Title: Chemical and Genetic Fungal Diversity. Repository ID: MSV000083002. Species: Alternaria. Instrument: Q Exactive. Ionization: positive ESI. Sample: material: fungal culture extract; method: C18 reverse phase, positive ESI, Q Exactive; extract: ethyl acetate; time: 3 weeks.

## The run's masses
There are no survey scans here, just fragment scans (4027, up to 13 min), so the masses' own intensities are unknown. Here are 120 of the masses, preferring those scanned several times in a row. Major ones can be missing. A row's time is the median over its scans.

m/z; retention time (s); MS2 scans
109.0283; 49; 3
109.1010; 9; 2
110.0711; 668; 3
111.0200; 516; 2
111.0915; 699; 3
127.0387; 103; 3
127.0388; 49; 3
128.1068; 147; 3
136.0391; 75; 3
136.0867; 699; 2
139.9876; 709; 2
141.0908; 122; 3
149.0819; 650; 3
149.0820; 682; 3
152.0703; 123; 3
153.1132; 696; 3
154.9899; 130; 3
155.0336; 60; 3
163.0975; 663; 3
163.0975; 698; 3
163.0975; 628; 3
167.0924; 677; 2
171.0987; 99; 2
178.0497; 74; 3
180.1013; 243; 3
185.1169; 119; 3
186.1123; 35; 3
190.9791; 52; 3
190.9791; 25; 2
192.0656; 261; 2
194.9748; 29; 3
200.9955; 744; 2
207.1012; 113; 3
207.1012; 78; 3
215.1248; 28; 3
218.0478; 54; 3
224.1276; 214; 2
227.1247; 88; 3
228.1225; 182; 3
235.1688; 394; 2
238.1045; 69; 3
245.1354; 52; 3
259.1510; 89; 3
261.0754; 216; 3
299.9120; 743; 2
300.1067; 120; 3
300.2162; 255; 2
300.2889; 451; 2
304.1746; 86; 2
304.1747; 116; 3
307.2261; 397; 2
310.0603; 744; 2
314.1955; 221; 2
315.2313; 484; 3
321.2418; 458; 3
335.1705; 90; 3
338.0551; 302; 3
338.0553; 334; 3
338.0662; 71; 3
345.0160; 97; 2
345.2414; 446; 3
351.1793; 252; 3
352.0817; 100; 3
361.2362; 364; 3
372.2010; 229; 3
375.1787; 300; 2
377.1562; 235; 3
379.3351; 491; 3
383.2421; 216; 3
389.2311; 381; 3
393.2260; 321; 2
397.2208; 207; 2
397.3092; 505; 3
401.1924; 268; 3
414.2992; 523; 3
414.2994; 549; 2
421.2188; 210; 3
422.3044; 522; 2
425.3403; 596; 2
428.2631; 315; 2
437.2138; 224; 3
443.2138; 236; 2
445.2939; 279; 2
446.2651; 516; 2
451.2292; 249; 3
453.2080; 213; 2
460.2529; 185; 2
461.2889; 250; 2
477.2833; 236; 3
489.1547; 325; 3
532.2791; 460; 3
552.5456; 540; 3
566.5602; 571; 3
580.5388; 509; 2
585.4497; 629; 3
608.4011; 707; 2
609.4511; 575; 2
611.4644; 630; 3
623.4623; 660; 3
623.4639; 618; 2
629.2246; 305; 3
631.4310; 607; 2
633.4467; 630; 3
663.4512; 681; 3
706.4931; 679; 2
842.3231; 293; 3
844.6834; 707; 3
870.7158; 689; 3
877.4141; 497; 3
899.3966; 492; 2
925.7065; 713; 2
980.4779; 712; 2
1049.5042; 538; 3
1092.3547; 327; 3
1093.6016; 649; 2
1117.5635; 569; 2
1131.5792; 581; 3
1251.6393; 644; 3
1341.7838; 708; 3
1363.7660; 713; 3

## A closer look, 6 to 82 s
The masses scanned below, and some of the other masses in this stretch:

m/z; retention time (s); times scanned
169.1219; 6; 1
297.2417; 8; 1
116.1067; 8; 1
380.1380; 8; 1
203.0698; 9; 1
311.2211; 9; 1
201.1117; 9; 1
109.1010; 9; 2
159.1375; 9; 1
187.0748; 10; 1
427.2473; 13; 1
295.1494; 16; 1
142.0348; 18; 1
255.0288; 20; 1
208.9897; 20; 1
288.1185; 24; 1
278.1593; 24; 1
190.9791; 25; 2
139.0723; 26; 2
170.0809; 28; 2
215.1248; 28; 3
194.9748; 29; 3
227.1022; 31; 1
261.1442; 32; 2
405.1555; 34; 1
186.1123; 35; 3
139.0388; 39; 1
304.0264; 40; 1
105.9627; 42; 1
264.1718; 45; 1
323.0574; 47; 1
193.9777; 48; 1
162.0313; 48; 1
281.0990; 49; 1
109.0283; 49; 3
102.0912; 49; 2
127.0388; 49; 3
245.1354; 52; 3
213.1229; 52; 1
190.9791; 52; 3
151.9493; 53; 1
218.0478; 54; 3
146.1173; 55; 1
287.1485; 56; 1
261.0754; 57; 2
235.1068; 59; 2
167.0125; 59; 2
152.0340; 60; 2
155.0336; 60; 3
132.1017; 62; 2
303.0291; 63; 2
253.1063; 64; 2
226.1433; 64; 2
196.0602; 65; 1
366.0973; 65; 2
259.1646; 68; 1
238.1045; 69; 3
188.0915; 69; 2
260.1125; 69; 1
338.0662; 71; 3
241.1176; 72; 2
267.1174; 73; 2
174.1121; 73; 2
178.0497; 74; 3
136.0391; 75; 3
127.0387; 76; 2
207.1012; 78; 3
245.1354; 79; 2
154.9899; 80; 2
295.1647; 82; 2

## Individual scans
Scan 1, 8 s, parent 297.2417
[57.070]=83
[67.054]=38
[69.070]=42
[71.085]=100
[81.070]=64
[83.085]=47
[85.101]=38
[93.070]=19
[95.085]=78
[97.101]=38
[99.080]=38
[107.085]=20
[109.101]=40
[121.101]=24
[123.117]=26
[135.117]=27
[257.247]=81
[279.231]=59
Ion formula C18H33O3+; adduct and structure open. Estimated probability 1.00.
Peak assignments:
  57.070 = C4H9+
  67.054 = C5H7+
  69.070 = C5H9+
  71.085 = C5H11+
  81.070 = C6H9+
  83.085 = C6H11+
  85.101 = C6H13+
  93.070 = C7H9+
  95.085 = C7H11+
  97.101 = C7H13+
  99.080 = C6H11O+ (C12H22O2 lost)
  107.085 = C8H11+ (C10H22O3 lost)
  109.101 = C8H13+ (C10H20O3 lost)
  123.117 = C9H15+ (C9H18O3 lost)
  135.117 = C10H15+ (C8H18O3 lost)
  279.231 = C18H31O2+ (H2O lost)

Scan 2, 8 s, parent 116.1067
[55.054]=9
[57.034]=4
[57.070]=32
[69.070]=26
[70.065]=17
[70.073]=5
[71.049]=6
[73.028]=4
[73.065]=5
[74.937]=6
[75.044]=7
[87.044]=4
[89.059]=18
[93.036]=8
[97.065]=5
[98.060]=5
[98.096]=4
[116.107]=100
Ion formula C6H14NO+; adduct and structure open. Estimated probability 1.00.
Peak assignments:
  55.054 = C4H7+ (C2H7NO lost)
  57.034 = C3H5O+ (C3H9N lost)
  57.070 = C4H9+ (C2H5NO lost)
  69.070 = C5H9+ (CH5NO lost)
  70.065 = C4H8N+ (C2H6O lost)
  71.049 = C4H7O+ (C2H7N lost)
  73.065 = C4H9O+ (C2H5N lost)
  98.096 = C6H12N+ (H2O lost)
  116.107 = C6H14NO+ precursor

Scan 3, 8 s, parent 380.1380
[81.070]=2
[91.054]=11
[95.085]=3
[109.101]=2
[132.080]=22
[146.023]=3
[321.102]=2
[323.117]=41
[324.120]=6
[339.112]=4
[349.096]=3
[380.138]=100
[M+H]+ of C24H17N3O2. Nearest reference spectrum Benzomalvin B, CN1C(=O)c2ccccc2-n2c(nc3ccccc3c2=O)C1=Cc1ccccc1; the fit is partial, so an isomer is as likely.
Peak assignments:
  91.054 = C7H7+
  132.080 = C9H10N+
  321.102 = C22H13N2O+ (C2H5NO lost)
  323.117 = C22H15N2O+ (C2H3NO lost)
  339.112 = C22H15N2O2+ (C2H3N lost)
  349.096 = C23H13N2O2+ (CH5N lost)
  380.138 = C24H18N3O2+ precursor

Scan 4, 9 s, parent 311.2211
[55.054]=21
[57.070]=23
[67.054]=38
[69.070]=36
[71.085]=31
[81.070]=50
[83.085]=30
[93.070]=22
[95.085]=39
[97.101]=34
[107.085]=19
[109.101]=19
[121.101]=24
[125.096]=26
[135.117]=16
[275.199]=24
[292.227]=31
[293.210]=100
Ion formula C18H31O4+; adduct and structure open. Estimated probability 1.00.
Peak assignments:
  55.054 = C4H7+
  57.070 = C4H9+
  67.054 = C5H7+
  69.070 = C5H9+
  71.085 = C5H11+
  81.070 = C6H9+
  83.085 = C6H11+
  93.070 = C7H9+
  95.085 = C7H11+
  97.101 = C7H13+
  107.085 = C8H11+
  109.101 = C8H13+
  125.096 = C8H13O+ (C10H18O3 lost)
  135.117 = C10H15+ (C8H16O4 lost)
  275.199 = C18H27O2+ (2 H2O lost)
  293.210 = C18H29O3+ (H2O lost)

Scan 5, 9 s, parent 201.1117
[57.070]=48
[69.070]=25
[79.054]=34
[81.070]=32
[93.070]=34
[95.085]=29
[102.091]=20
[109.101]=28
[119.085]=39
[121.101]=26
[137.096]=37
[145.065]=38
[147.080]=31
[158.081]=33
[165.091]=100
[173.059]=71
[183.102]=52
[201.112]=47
Likely formula C10H16O4 ([M+H]+, ion C10H17O4+). Estimated probability 0.90.
Peak assignments:
  57.070 = C4H9+ (C6H8O4 lost)
  69.070 = C5H9+ (C5H8O4 lost)
  79.054 = C6H7+ (C4H10O4 lost)
  81.070 = C6H9+ (C4H8O4 lost)
  93.070 = C7H9+ (C3H8O4 lost)
  95.085 = C7H11+ (C3H6O4 lost)
  109.101 = C8H13+ (C2H4O4 lost)
  119.085 = C9H11+
  137.096 = C9H13O+ (CH2O2 + H2O lost)
  147.080 = C10H11O+ (3 H2O lost)
  165.091 = C10H13O2+ (2 H2O lost)
  201.112 = C10H17O4+ precursor

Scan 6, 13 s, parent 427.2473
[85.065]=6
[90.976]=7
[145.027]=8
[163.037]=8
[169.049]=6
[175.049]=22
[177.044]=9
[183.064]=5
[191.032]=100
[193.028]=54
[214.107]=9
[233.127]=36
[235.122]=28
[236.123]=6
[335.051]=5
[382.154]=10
Low-mass fragments fit 169.049 C8H9O4+, 85.065 C5H9O+.

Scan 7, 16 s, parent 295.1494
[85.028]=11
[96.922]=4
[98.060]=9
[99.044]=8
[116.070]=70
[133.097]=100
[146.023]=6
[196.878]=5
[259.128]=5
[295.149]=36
Likely formula C11H22N2O7 ([M+H]+, ion C11H23N2O7+). Estimated probability 0.78.
Peak assignments:
  85.028 = C4H5O2+
  98.060 = C5H8NO+ (C6H15NO6 lost)
  99.044 = C5H7O2+ (C6H16N2O5 lost)
  116.070 = C5H10NO2+ (C6H13NO5 lost)
  133.097 = C5H13N2O2+ (C6H10O5 lost)
  259.128 = C11H19N2O5+ (2 H2O lost)
  295.149 = C11H23N2O7+ precursor

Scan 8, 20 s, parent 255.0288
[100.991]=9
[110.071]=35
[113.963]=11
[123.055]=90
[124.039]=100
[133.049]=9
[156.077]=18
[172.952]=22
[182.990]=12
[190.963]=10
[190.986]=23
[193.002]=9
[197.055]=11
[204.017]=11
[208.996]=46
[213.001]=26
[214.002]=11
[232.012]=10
Low-mass fragments fit 133.049 C5H9O4+, 124.039 C6H6NO2+, 123.055 C6H7N2O+.

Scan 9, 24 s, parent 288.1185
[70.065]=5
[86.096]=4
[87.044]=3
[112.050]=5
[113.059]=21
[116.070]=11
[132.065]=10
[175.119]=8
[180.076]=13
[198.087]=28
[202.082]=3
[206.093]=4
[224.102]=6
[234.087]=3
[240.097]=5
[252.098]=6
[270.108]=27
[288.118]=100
Formula only (level 4): C11H17N3O6, [M+H]+.
Peak assignments:
  70.065 = C4H8N+
  86.096 = C5H12N+
  87.044 = C4H7O2+
  112.050 = C4H6N3O+ (C7H12O5 lost)
  113.059 = C6H9O2+ (C5H9N3O4 lost)
  116.070 = C5H10NO2+ (C6H8N2O4 lost)
  132.065 = C5H10NO3+ (C6H8N2O3 lost)
  180.076 = C8H10N3O2+ (C3H8O4 lost)
  198.087 = C8H12N3O3+ (C3H6O3 lost)
  202.082 = C7H12N3O4+ (C4H6O2 lost)
  206.093 = C10H12N3O2+
  224.102 = C10H14N3O3+ (CH2O2 + H2O lost)
  234.087 = C11H12N3O3+ (3 H2O lost)
  240.097 = C10H14N3O4+ (CH4O2 lost)
  252.098 = C11H14N3O4+ (2 H2O lost)
  270.108 = C11H16N3O5+ (H2O lost)
  288.118 = C11H18N3O6+ precursor

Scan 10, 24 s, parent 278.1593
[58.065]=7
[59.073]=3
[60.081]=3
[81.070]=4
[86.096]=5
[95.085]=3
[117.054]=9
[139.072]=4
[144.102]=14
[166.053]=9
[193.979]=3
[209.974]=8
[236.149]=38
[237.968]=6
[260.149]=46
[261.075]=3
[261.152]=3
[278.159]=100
Ion formula probably C12H24NO6+. Estimated probability 0.63.
Peak assignments:
  58.065 = C3H8N+
  60.081 = C3H10N+
  81.070 = C6H9+ (C6H15NO6 lost)
  86.096 = C5H12N+ (C7H12O6 lost)
  95.085 = C7H11+ (C5H13NO6 lost)
  117.054 = C5H9O3+ (C7H15NO3 lost)
  144.102 = C7H14NO2+ (C5H10O4 lost)
  236.149 = C10H22NO5+ (C2H2O lost)
  260.149 = C12H22NO5+ (H2O lost)
  278.159 = C12H24NO6+ precursor

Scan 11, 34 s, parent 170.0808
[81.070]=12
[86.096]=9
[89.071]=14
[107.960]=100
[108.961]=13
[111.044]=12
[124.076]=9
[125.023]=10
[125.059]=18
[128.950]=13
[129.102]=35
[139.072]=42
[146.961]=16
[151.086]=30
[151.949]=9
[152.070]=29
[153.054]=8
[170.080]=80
Ion formula probably C8H12NO3+.

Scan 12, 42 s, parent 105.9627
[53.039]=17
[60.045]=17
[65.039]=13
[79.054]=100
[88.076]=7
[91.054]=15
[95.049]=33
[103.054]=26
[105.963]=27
No confident match or formula.

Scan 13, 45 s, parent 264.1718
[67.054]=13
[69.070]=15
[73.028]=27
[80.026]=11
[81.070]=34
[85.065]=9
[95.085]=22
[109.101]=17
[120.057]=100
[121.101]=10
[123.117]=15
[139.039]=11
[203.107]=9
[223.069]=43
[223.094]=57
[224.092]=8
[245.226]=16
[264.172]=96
Low-mass fragments fit 123.117 C9H15+, 109.101 C8H13+, 95.085 C7H11+, 85.065 C5H9O+, 81.070 C6H9+, 73.028 C3H5O2+, 69.070 C5H9+, 67.054 C5H7+.

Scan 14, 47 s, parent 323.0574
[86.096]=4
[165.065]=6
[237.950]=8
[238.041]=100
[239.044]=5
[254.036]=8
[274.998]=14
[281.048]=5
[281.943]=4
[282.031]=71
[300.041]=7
Ranked ion formulas (unconfirmed): C18H12ClN2O2+ 0.77. Top candidate: [M+H]+ of C18H11ClN2O2. Assuming C18H12ClN2O2+: peaks explained: 282.031 C16H9ClNO2+, 254.036 C15H9ClNO+, 238.041 C15H9ClN+.

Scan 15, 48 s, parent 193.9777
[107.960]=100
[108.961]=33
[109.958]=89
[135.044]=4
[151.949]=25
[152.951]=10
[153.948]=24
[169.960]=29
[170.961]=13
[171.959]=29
Reads as inorganic or metal-containing ion. Estimated probability 0.80.

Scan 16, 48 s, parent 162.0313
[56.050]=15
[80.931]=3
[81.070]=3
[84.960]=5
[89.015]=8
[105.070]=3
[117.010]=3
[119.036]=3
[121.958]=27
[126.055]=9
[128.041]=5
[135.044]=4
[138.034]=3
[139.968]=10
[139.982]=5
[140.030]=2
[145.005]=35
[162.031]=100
Likely formula C6H8ClNO2 ([M+H]+, ion C6H9ClNO2+). Estimated probability 0.84.
Peak assignments:
  56.050 = C3H6N+ (C3H3ClO2 lost)
  81.070 = C6H9+ (ClNO2 lost)
  89.015 = C4H6Cl+ (C2H3NO2 lost)
  117.010 = C5H6ClO+ (CH3NO lost)
  126.055 = C6H8NO2+ (HCl lost)
  145.005 = C6H6ClO2+ (NH3 lost)
  162.031 = C6H9ClNO2+ precursor

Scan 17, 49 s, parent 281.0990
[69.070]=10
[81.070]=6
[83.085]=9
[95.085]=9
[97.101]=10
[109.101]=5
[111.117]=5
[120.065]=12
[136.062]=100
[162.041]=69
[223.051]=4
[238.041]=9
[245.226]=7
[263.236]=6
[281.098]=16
Likely formula C10H12N6O4 ([M+H]+, ion C10H13N6O4+). Estimated probability 0.91.
Peak assignments:
  69.070 = C5H9+
  81.070 = C6H9+
  83.085 = C6H11+ (C4H2N6O4 lost)
  120.065 = C4H10NO3+ (C6H3N5O lost)
  136.062 = C5H6N5+ (C5H7NO4 lost)
  162.041 = C6H4N5O+ (C4H9NO3 lost)
  281.098 = C10H13N6O4+ precursor
Chance of each structure for C10H12N6O4 [M+H]+:
  47% 3-hydroxy-2-(7H-purin-6-ylcarbamoylamino)butanoic acid, CC(O)C(NC(=O)Nc1ncnc2nc[nH]c12)C(=O)O
  53% something else

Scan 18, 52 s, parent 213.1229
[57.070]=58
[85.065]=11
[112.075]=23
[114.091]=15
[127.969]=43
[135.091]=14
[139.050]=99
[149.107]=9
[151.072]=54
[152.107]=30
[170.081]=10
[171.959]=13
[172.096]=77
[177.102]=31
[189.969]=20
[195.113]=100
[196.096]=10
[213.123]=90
Ion formula C10H17N2O3+; adduct and structure open. Estimated probability 1.00.
Peak assignments:
  57.070 = C4H9+ (C6H8N2O3 lost)
  85.065 = C5H9O+ (C5H8N2O2 lost)
  112.075 = C6H10NO+ (C4H7NO2 lost)
  114.091 = C6H12NO+ (C4H5NO2 lost)
  135.091 = C8H11N2+ (C2H6O3 lost)
  139.050 = C6H7N2O2+ (C4H10O lost)
  149.107 = C9H13N2+ (CH2O2 + H2O lost)
  152.107 = C9H14NO+ (CH3NO2 lost)
  170.081 = C8H12NO3+ (C2H5N lost)
  172.096 = C8H14NO3+ (C2H3N lost)
  177.102 = C10H13N2O+ (2 H2O lost)
  195.113 = C10H15N2O2+ (H2O lost)
  196.096 = C10H14NO3+ (NH3 lost)
  213.123 = C10H17N2O3+ precursor

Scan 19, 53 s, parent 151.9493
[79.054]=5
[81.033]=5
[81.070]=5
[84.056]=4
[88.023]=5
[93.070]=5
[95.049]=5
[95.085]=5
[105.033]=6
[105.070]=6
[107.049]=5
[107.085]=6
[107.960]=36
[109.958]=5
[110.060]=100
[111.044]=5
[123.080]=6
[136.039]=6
Precursor loses CO2 to 107.960.

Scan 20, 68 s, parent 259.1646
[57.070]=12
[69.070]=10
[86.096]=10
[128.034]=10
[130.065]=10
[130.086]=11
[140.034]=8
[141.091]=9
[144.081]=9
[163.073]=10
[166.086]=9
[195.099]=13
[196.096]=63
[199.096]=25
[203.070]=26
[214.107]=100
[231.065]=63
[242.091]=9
Ion formula probably C12H23N2O4+. Estimated probability 0.62.
Peak assignments:
  57.070 = C4H9+
  69.070 = C5H9+ (C7H14N2O4 lost)
  86.096 = C5H12N+ (C7H11NO4 lost)
  128.034 = C5H6NO3+ (C7H17NO lost)
  130.065 = C9H8N+
  130.086 = C6H12NO2+ (C6H11NO2 lost)
  140.034 = C6H6NO3+
  141.091 = C8H13O2+ (C4H10N2O2 lost)
  144.081 = C10H10N+
  166.086 = C9H12NO2+
  196.096 = C10H14NO3+
  199.096 = C10H15O4+ (C2H8N2 lost)
  214.107 = C10H16NO4+ (C2H7N lost)

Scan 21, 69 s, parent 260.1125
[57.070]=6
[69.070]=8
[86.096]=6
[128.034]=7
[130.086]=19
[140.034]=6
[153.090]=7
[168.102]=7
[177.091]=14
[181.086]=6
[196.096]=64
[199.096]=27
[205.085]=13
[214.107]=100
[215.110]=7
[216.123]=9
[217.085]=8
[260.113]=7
Likely formula C11H17NO6 ([M+H]+, ion C11H18NO6+). Estimated probability 0.84.
Peak assignments:
  57.070 = C4H9+
  69.070 = C5H9+ (C6H9NO6 lost)
  86.096 = C5H12N+ (C6H6O6 lost)
  128.034 = C5H6NO3+ (C6H12O3 lost)
  130.086 = C6H12NO2+ (C5H6O4 lost)
  140.034 = C6H6NO3+ (C5H12O3 lost)
  153.090 = C9H13O2+ (C2H5NO4 lost)
  168.102 = C9H14NO2+ (C2H4O4 lost)
  181.086 = C10H13O3+ (CH5NO3 lost)
  196.096 = C10H14NO3+ (CH2O2 + H2O lost)
  199.096 = C10H15O4+ (CH3NO2 lost)
  214.107 = C10H16NO4+ (CH2O2 lost)
  216.123 = C10H18NO4+ (CO2 lost)
  260.113 = C11H18NO6+ precursor

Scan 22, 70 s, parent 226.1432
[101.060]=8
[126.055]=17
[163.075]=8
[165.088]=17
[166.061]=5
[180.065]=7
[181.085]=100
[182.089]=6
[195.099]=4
Ion formula probably C12H20NO3+. Estimated probability 0.81.
Peak assignments:
  101.060 = C5H9O2+ (C7H11NO lost)
  126.055 = C6H8NO2+ (C6H12O lost)
  163.075 = C10H11O2+
  181.085 = C10H13O3+ (C2H7N lost)

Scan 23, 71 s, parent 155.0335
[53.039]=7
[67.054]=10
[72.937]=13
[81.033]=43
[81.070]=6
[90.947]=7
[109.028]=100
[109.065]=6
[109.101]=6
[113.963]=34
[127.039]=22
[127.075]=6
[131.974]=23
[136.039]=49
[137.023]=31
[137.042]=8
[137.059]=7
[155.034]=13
Likely formula C7H6O4 ([M+H]+, ion C7H7O4+). Estimated probability 0.86.
Peak assignments:
  53.039 = C4H5+ (C3H2O4 lost)
  67.054 = C5H7+ (C2O4 lost)
  81.033 = C5H5O+ (C2H2O3 lost)
  109.028 = C6H5O2+ (CH2O2 lost)
  127.039 = C6H7O3+ (CO lost)
  137.023 = C7H5O3+ (H2O lost)
  155.034 = C7H7O4+ precursor

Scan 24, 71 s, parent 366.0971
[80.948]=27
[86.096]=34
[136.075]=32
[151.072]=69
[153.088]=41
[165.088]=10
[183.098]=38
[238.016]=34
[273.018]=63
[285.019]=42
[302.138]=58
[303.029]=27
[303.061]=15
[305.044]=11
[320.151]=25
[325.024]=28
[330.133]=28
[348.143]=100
Low-mass fragments fit 136.075 C8H10NO+, 86.096 C5H12N+. Commonly read as 136.075 (tyrosine immonium), 86.096 (leucine or isoleucine immonium), though other structures fit.

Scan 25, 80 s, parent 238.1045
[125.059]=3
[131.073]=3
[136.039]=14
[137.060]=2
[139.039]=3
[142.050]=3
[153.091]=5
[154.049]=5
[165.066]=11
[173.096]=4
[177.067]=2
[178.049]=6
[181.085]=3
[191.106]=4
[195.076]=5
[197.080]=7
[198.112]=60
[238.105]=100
Likely formula C10H17NO4 ([M+Na]+, ion C10H17NNaO4+). This ion alone may not settle the call. Estimated probability 0.88.
Peak assignments:
  125.059 = C7H9O2+ (C3H8NNaO2 lost)
  136.039 = C7H6NO2+
  137.060 = C8H9O2+
  139.039 = C7H7O3+
  142.050 = C6H8NO3+ (C4H9NaO lost)
  153.091 = C9H13O2+ (CH4NNaO2 lost)
  154.049 = C7H8NO3+
  181.085 = C10H13O3+
  197.080 = C10H13O4+
  198.112 = C10H16NO3+ (HNaO lost)
  238.105 = C10H17NNaO4+ precursor

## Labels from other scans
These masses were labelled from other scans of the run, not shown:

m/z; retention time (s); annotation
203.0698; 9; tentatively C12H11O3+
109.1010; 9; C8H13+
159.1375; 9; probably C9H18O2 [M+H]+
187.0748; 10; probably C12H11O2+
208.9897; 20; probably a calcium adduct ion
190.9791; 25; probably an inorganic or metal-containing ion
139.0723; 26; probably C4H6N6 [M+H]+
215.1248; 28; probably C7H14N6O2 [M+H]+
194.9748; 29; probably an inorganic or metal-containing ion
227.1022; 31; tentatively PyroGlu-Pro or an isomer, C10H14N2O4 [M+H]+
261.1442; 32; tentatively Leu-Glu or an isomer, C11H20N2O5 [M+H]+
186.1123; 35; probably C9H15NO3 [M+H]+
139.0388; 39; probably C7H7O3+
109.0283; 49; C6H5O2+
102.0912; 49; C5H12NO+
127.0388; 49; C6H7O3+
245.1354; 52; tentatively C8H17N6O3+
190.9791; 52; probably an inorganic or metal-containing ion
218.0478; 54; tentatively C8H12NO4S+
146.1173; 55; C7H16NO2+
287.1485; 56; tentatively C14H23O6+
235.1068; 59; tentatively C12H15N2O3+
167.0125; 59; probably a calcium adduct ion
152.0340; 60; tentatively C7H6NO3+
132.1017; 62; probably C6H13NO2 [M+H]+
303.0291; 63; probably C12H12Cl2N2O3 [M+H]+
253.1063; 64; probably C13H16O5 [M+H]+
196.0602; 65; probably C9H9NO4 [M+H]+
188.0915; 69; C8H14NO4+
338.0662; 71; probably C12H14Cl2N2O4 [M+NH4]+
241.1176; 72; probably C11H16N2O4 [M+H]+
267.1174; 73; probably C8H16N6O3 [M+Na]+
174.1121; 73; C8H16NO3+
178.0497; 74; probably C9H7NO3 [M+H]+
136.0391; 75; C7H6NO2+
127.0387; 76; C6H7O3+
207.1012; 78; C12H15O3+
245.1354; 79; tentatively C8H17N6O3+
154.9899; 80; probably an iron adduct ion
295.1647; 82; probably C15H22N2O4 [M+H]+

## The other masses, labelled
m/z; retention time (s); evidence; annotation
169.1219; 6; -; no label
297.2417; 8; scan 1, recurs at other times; C18H33O3+ (perhaps background, or a peak's tail)
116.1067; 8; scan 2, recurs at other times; C6H14NO+ (perhaps background, or a peak's tail)
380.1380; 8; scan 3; tentatively Benzomalvin B or an isomer, C24H17N3O2 [M+H]+
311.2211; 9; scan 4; C18H31O4+
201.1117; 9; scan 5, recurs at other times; probably C10H16O4 [M+H]+ (perhaps background, or a peak's tail)
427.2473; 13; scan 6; no label
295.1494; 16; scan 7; probably C11H22N2O7 [M+H]+
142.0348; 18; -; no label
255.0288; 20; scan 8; no label
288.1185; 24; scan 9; probably C11H17N3O6 [M+H]+
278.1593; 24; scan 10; tentatively C12H24NO6+
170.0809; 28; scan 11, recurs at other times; tentatively C8H12NO3+ (perhaps background, or a peak's tail)
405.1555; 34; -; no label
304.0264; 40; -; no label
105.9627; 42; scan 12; no label
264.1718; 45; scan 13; no label
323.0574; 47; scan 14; no label
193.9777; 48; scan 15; probably an inorganic or metal-containing ion
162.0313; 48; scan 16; probably C6H8ClNO2 [M+H]+
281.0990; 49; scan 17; probably C10H12N6O4 [M+H]+
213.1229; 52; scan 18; C10H17N2O3+
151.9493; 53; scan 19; no label
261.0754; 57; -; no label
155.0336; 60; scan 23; probably C7H6O4 [M+H]+
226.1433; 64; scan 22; tentatively C12H20NO3+
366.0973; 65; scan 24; no label
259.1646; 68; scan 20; tentatively C12H23N2O4+
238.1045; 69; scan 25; probably C10H17NO4 [M+Na]+
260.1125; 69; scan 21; probably C11H17NO6 [M+H]+